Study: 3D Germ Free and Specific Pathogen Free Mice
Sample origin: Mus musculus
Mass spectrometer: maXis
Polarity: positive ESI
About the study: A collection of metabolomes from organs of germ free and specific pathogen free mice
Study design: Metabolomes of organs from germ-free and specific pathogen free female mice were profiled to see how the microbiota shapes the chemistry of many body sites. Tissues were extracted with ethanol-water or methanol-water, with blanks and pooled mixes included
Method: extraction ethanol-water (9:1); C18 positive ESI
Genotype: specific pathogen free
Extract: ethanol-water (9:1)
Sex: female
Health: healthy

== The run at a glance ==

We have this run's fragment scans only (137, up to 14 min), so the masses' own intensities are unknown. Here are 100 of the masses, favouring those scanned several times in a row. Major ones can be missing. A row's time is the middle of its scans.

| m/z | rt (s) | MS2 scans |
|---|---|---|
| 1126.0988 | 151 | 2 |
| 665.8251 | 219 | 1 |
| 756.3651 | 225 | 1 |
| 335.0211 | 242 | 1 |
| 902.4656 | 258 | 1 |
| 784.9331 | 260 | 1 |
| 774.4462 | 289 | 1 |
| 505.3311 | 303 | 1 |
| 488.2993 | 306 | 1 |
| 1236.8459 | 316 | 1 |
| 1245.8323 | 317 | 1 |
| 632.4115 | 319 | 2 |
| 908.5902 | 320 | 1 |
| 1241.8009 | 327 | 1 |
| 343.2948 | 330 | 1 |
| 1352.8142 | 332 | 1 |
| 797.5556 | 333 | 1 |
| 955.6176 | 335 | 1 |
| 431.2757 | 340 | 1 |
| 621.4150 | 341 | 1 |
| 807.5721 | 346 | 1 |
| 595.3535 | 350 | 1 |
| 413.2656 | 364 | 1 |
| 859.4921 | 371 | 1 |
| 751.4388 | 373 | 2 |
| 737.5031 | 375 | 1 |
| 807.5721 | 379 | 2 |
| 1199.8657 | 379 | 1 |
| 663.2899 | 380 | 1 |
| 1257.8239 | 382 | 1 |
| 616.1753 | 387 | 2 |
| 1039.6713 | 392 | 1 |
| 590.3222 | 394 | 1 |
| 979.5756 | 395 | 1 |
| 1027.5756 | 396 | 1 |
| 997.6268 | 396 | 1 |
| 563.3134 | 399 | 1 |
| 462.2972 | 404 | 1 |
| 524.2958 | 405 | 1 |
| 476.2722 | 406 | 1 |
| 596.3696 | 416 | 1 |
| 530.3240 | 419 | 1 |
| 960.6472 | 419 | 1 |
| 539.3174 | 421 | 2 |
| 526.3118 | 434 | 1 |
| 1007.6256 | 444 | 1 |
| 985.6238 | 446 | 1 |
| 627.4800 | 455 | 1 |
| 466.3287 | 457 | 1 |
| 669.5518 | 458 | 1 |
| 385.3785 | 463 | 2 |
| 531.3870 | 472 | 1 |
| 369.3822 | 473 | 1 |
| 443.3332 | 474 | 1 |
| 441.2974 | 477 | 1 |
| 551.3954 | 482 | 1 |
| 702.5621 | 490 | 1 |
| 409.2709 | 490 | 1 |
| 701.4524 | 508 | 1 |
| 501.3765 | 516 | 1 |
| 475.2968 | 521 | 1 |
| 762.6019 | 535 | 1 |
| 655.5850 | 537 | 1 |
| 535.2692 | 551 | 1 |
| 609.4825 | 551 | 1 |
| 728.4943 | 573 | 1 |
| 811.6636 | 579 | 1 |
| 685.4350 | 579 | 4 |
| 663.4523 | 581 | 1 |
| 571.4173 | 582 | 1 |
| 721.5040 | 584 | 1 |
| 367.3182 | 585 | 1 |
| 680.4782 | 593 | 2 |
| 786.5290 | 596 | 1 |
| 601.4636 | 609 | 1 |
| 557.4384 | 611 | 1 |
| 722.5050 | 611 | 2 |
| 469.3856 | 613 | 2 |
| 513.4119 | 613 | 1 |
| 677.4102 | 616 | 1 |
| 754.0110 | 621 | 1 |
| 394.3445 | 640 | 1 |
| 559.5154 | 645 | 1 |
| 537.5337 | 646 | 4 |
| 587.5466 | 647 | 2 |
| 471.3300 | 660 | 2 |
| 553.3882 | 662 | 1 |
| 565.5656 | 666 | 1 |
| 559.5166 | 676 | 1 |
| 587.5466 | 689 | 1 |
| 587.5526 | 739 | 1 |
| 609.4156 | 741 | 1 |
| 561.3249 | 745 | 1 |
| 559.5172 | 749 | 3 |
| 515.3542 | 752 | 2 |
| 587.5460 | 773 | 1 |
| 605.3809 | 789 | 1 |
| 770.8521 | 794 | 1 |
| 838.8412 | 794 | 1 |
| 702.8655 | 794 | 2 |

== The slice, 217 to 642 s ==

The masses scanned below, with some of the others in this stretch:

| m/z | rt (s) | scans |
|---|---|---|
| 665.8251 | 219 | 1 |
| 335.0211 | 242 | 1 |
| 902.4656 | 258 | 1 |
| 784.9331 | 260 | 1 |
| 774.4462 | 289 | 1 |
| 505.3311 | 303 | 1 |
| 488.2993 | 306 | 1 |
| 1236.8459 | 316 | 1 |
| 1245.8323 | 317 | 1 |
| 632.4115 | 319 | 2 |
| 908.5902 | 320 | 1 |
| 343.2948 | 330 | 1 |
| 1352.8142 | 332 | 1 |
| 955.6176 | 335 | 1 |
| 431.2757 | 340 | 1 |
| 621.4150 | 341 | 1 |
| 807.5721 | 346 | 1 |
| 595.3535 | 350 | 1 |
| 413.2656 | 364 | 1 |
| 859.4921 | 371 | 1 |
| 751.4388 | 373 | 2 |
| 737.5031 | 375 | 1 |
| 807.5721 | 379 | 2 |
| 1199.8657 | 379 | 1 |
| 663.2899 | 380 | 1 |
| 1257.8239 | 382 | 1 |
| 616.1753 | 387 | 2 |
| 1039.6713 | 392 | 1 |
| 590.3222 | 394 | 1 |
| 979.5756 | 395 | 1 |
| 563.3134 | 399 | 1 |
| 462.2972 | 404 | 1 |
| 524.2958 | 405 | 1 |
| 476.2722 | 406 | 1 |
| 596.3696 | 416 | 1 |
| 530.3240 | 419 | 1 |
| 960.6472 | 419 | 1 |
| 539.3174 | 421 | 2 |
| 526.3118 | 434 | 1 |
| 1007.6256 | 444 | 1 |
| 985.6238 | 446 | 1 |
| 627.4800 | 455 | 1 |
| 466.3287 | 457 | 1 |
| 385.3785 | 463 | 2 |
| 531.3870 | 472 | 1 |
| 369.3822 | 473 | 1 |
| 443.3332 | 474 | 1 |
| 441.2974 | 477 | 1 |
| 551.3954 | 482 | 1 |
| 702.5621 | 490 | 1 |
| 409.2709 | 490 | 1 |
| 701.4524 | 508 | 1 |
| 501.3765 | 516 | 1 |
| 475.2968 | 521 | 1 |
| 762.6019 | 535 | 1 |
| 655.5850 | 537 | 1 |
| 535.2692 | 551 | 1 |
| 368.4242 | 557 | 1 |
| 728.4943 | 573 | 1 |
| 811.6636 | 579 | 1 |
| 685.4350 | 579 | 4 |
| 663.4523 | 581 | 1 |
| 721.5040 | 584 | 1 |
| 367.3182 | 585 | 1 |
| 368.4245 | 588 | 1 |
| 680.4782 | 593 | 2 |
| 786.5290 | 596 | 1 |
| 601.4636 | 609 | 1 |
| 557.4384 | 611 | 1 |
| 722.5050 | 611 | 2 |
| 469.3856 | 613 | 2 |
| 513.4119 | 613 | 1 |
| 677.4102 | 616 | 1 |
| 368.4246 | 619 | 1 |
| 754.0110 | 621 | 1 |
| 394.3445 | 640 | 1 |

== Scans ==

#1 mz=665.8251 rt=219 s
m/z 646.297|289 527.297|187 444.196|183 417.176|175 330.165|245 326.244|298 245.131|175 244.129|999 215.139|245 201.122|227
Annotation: No formula scored well. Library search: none.

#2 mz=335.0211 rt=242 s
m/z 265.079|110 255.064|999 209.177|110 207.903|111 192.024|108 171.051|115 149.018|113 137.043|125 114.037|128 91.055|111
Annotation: Best ion formula, uncertain: C15H11O7S+.

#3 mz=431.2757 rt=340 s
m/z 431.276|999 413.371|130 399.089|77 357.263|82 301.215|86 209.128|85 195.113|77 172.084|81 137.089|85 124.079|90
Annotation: Best ion formula, uncertain: C24H40NaO5+. Another ion of the same compound would help confirm this.

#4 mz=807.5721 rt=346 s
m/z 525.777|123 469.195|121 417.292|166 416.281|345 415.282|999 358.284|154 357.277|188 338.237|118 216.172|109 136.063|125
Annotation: Best ion formula, uncertain: C48H80NaO8+.
Assigned peaks: 415.282: C24H40NaO4+

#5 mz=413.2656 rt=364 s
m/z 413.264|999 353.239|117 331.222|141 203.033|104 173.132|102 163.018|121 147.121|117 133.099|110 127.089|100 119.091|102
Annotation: Best ion formula, uncertain: C24H38NaO4+. This scan alone may not settle the call.

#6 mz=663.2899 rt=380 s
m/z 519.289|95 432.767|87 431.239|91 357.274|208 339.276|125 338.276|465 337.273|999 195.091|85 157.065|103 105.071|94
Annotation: No formula scored well. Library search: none.

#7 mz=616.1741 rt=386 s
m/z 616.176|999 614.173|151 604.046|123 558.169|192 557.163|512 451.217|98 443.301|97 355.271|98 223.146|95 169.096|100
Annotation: No formula scored well. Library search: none.

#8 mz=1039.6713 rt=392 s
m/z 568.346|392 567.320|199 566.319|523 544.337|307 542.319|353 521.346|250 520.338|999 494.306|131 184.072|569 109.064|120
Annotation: Best ion formula, uncertain: C52H101N2O14P2+. Another ion of the same compound would help confirm this. Much of the strong signal is not assigned to this ion.

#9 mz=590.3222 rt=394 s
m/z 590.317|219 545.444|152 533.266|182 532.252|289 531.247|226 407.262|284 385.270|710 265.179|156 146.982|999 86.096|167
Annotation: A weak lead: LPC 22:6, C30H50NO7P, [M+Na]+.
Assigned peaks: 86.096: C5H12N+ | 146.982: C2H5NaO4P+ | 265.179: C16H25O3+ | 531.247: C27H41NaO7P+ loss of C3H9N | 533.266: C27H43NaO7P+ loss of C3H7N | 590.317: C30H50NNaO7P+ precursor

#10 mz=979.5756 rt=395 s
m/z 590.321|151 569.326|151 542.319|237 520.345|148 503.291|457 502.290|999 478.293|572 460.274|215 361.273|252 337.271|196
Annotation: No formula scored well. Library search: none.

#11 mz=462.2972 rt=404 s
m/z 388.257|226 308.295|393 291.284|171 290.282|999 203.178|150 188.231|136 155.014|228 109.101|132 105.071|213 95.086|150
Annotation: Best ion formula, uncertain: C23H45NO6P+. This scan alone may not settle the call.

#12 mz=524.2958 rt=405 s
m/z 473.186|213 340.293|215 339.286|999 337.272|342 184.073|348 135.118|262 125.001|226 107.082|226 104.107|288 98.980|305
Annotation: Best ion formula, uncertain: C24H47NO9P+. This scan alone may not settle the call.

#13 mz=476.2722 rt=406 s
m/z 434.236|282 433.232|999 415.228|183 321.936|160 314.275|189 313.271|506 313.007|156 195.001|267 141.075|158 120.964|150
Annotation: A weak lead: LPE 16:0, C21H44NO7P, [M+Na]+.

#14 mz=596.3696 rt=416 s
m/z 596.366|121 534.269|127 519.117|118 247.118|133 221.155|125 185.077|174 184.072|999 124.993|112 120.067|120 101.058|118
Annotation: Composition C32H55NO7P+; not identified further. This scan alone may not settle the call.

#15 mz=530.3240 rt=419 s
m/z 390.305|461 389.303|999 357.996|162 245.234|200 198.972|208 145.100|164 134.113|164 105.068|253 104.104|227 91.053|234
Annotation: Best ion formula, uncertain: C27H49NO7P+.

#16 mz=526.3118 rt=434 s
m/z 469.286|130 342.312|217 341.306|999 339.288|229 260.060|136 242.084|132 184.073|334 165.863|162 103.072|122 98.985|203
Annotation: A weak lead: LPS 18:0, C24H48NO9P, [M+H]+.
Assigned peaks: 98.985: H4O4P+ | 184.073: C5H15NO4P+ | 339.288: C21H39O3+ loss of C3H10NO6P | 341.306: C21H41O3+ loss of C3H8NO6P

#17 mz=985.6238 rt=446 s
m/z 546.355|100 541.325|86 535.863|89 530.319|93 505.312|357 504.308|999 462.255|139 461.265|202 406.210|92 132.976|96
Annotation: Best ion formula, uncertain: C46H96N2NaO14P2+. This scan alone may not settle the call.

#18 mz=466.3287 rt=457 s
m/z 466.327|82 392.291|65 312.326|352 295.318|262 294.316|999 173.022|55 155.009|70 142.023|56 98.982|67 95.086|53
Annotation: A weak lead: LPE O-18:1, C23H48NO6P, [M+H]+. This scan alone may not settle the call.
Assigned peaks: 95.086: C7H11+ | 173.022: C3H10O6P+ | 294.316: C20H40N+ loss of C3H9O6P | 312.326: C20H42NO+ loss of C3H7O5P | 392.291: C20H43NO4P+ loss of C3H6O2 | 466.327: C23H49NO6P+ precursor

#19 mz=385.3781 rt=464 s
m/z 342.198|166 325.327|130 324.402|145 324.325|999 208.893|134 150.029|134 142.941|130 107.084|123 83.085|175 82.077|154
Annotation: Best ion formula, uncertain: C23H49N2O2+. Much of the strong signal is not assigned to this ion.

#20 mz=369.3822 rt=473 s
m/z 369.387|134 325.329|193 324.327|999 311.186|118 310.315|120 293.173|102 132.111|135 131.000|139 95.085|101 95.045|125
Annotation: Best ion formula, uncertain: C23H49N2O+.
Assigned peaks: 95.085: C7H11+ | 324.327: C21H42NO+ loss of C2H7N | 369.387: C23H49N2O+ precursor
Possible structures for C23H48N2O [M+H]+ (probability): Stearamidopropyl dimethylamine, CCCCCCCCCCCCCCCCCC(=O)NCCCN(C)C, p=0.47 | N-[3-(dimethylamino)propyl]-16-methylheptadecanamide, CC(C)CCCCCCCCCCCCCCC(=O)NCCCN(C)C, p=0.07 | not listed, p=0.46

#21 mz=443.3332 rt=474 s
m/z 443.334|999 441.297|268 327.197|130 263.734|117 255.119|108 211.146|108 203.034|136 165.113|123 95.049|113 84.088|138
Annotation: No formula scored well. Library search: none.

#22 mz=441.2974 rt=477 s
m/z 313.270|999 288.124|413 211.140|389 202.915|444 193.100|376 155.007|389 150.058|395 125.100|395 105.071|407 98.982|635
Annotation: No formula scored well. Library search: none.

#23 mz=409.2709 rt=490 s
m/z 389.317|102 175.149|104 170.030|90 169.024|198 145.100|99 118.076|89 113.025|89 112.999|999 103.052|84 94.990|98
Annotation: Small ions: 169.024 C6H5N2O4+. No formula scored well. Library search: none.

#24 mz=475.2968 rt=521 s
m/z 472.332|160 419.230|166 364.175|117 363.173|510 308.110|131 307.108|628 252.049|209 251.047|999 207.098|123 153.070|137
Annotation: Ion C28H44O4P+, likely [M+H]+ of C28H43O4P; structure open.
Assigned peaks: 153.070: C12H9+ | 251.047: C12H12O4P+ | 307.108: C16H20O4P+ loss of C12H24 | 363.173: C20H28O4P+ loss of C8H16
Possible structures for C28H43O4P [M+H]+ (probability): CC(C)(C)CC(C)(C)c1ccc(OP(=O)(O)Oc2ccc(C(C)(C)CC(C)(C)C)cc2)cc1, p=0.21 | bis(4-tert-butylphenyl) 2-ethylhexyl phosphate, CCCCC(CC)COP(=O)(Oc1ccc(C(C)(C)C)cc1)Oc1ccc(C(C)(C)C)cc1, p=0.14 | bis(2,4-ditert-butylphenyl) hydrogen phosphate, CC(C)(C)c1ccc(OP(=O)(O)Oc2ccc(C(C)(C)C)cc2C(C)(C)C)c(C(C)(C)C)c1, p=0.10 | bis(4-octylphenyl) hydrogen phosphate, CCCCCCCCc1ccc(OP(=O)(O)Oc2ccc(CCCCCCCC)cc2)cc1, p=0.08 | not listed, p=0.47

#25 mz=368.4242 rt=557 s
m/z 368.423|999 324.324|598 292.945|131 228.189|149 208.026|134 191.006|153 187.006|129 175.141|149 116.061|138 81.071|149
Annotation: Best ion formula, uncertain: C25H54N+. This scan alone may not settle the call. Much of the strong signal is not assigned to this ion.

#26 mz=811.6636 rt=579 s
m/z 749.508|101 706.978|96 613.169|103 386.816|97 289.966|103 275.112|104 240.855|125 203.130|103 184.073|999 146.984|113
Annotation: A weak lead: SM 42:3;O2, C47H91N2O6P, [M+H]+. This scan alone may not settle the call.
Assigned peaks: 146.984: C4H4O4P+ | 184.073: C5H15NO4P+

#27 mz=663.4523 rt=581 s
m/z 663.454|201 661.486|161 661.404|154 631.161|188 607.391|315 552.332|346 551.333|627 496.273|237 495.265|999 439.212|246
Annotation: Ion C42H64O4P+, likely [M+H]+ of C42H63O4P; structure open.

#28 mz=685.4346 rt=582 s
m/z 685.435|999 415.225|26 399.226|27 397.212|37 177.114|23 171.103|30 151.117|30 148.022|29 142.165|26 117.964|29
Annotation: Comes out with scan 27, and the two masses fit one molecule, C42H63O4P, as [M+H]+ there and [M+Na]+ here. So this ion is probably C42H63NaO4P+.

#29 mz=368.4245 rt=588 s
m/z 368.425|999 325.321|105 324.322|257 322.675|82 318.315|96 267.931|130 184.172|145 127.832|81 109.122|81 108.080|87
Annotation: Best ion formula, uncertain: C25H54N+. This scan alone may not settle the call.

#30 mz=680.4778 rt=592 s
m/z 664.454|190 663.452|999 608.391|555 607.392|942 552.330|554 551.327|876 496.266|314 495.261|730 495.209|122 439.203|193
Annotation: Likely Tris(2,4-di-tert-butylphenyl)phosphate, CC(C)(C)c1ccc(OP(=O)(Oc2ccc(C(C)(C)C)cc2C(C)(C)C)Oc2ccc(C(C)(C)C)cc2C(C)(C)C)c(C(C)(C)C)c1 (C42H63O4P, [M+NH4]+).
Assigned peaks: 439.203: C26H32O4P+ | 551.327: C34H48O4P+ loss of C8H19N | 607.392: C38H56O4P+ loss of C4H11N | 663.452: C42H64O4P+ loss of NH3
Possible structures for C42H63O4P [M+NH4]+ (probability): Tris(2,4-di-tert-butylphenyl)phosphate, CC(C)(C)c1ccc(OP(=O)(Oc2ccc(C(C)(C)C)cc2C(C)(C)C)Oc2ccc(C(C)(C)C)cc2C(C)(C)C)c(C(C)(C)C)c1, p=0.82 | not listed, p=0.18

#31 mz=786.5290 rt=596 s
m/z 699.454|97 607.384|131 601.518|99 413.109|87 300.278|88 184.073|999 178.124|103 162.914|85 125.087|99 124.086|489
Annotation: Best ion formula, uncertain: C42H77NO10P+.
Assigned peaks: 178.124: C11H16NO+ | 184.073: C5H15NO4P+ | 601.518: C39H69O4+ loss of C3H8NO6P

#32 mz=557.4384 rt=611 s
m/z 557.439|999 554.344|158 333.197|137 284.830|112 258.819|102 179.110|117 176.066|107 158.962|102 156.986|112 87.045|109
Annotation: Best ion formula, uncertain: C30H62NaO7+. Another ion of the same compound would help confirm this.

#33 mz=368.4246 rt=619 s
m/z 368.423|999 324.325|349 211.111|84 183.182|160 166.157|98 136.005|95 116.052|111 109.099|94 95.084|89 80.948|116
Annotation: Best ion formula, uncertain: C25H54N+.

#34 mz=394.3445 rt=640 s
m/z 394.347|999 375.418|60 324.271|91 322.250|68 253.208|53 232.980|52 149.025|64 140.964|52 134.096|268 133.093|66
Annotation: Composition C28H44N+; not identified further. This scan alone may not settle the call.

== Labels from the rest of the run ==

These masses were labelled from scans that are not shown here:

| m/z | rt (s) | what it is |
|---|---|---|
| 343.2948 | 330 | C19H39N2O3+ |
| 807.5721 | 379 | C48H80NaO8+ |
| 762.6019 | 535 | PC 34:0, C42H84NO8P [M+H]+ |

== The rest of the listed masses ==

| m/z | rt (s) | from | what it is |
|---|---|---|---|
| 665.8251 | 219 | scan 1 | unknown |
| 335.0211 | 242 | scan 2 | tentatively C15H11O7S+ |
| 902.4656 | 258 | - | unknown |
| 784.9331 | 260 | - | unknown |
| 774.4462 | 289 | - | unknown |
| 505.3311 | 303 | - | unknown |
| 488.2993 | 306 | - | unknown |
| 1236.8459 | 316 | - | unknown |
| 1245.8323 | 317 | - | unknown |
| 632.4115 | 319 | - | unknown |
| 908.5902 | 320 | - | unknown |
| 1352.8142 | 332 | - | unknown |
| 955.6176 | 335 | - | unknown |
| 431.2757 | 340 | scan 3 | tentatively C24H40NaO5+ |
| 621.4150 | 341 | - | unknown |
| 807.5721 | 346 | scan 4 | tentatively C48H80NaO8+ |
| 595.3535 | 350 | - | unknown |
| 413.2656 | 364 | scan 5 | tentatively C24H38NaO4+ |
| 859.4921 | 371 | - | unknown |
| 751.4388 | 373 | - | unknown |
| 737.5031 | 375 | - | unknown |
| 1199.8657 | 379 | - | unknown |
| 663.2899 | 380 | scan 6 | unknown |
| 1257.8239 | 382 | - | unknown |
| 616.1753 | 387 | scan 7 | unknown |
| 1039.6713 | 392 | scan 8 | tentatively C52H101N2O14P2+ (the spectrum may be mixed) |
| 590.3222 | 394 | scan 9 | tentatively LPC 22:6, C30H50NO7P [M+Na]+ |
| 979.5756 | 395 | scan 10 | unknown |
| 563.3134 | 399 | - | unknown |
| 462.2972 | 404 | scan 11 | tentatively C23H45NO6P+ |
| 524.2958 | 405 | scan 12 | tentatively C24H47NO9P+ |
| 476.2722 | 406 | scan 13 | tentatively LPE 16:0, C21H44NO7P [M+Na]+ |
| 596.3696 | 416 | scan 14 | probably C32H55NO7P+ |
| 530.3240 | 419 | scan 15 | tentatively C27H49NO7P+ |
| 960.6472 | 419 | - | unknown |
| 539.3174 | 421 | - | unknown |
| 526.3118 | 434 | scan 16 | tentatively LPS 18:0, C24H48NO9P [M+H]+ |
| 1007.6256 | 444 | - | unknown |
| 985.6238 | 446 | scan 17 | tentatively C46H96N2NaO14P2+ |
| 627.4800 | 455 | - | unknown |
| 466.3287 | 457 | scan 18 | tentatively LPE O-18:1, C23H48NO6P [M+H]+ |
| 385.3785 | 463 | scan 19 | tentatively C23H49N2O2+ (the spectrum may be mixed) |
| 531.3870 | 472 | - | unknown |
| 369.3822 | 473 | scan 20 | tentatively C23H49N2O+ |
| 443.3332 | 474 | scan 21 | unknown |
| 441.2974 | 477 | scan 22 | unknown |
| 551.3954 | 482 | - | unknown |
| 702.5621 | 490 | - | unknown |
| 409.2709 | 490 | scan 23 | unknown |
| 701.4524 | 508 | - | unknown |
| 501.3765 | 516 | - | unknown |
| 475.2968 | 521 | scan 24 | probably C28H43O4P [M+H]+ |
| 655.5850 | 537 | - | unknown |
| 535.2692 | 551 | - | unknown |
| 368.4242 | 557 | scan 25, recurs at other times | tentatively C25H54N+ (the spectrum may be mixed) (perhaps background, or a peak's tail) |
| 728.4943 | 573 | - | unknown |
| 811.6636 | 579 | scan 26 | tentatively SM 42:3;O2, C47H91N2O6P [M+H]+ |
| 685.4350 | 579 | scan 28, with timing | probably [M+Na]+ of the molecule that gives 663.4523 (C42H63O4P) |
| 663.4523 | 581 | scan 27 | probably C42H63O4P [M+H]+ |
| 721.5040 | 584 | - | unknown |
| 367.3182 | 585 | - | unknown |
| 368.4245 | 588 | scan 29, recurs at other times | tentatively C25H54N+ (perhaps background, or a peak's tail) |
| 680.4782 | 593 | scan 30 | likely Tris(2,4-di-tert-butylphenyl)phosphate, C42H63O4P [M+NH4]+, usually a lab contaminant |
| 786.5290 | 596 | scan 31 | tentatively C42H77NO10P+ |
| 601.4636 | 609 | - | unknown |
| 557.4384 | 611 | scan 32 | tentatively C30H62NaO7+ |
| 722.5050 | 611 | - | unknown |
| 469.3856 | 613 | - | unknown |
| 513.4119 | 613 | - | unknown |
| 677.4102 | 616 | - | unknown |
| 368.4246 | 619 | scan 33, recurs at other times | tentatively C25H54N+ (perhaps background, or a peak's tail) |
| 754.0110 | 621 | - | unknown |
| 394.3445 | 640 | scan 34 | probably C28H44N+ |

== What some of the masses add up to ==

- At 581 s, 2 masses probably come from one molecule, C42H63O4P: 663.4523 [M+H]+ and 685.4350 [M+Na]+.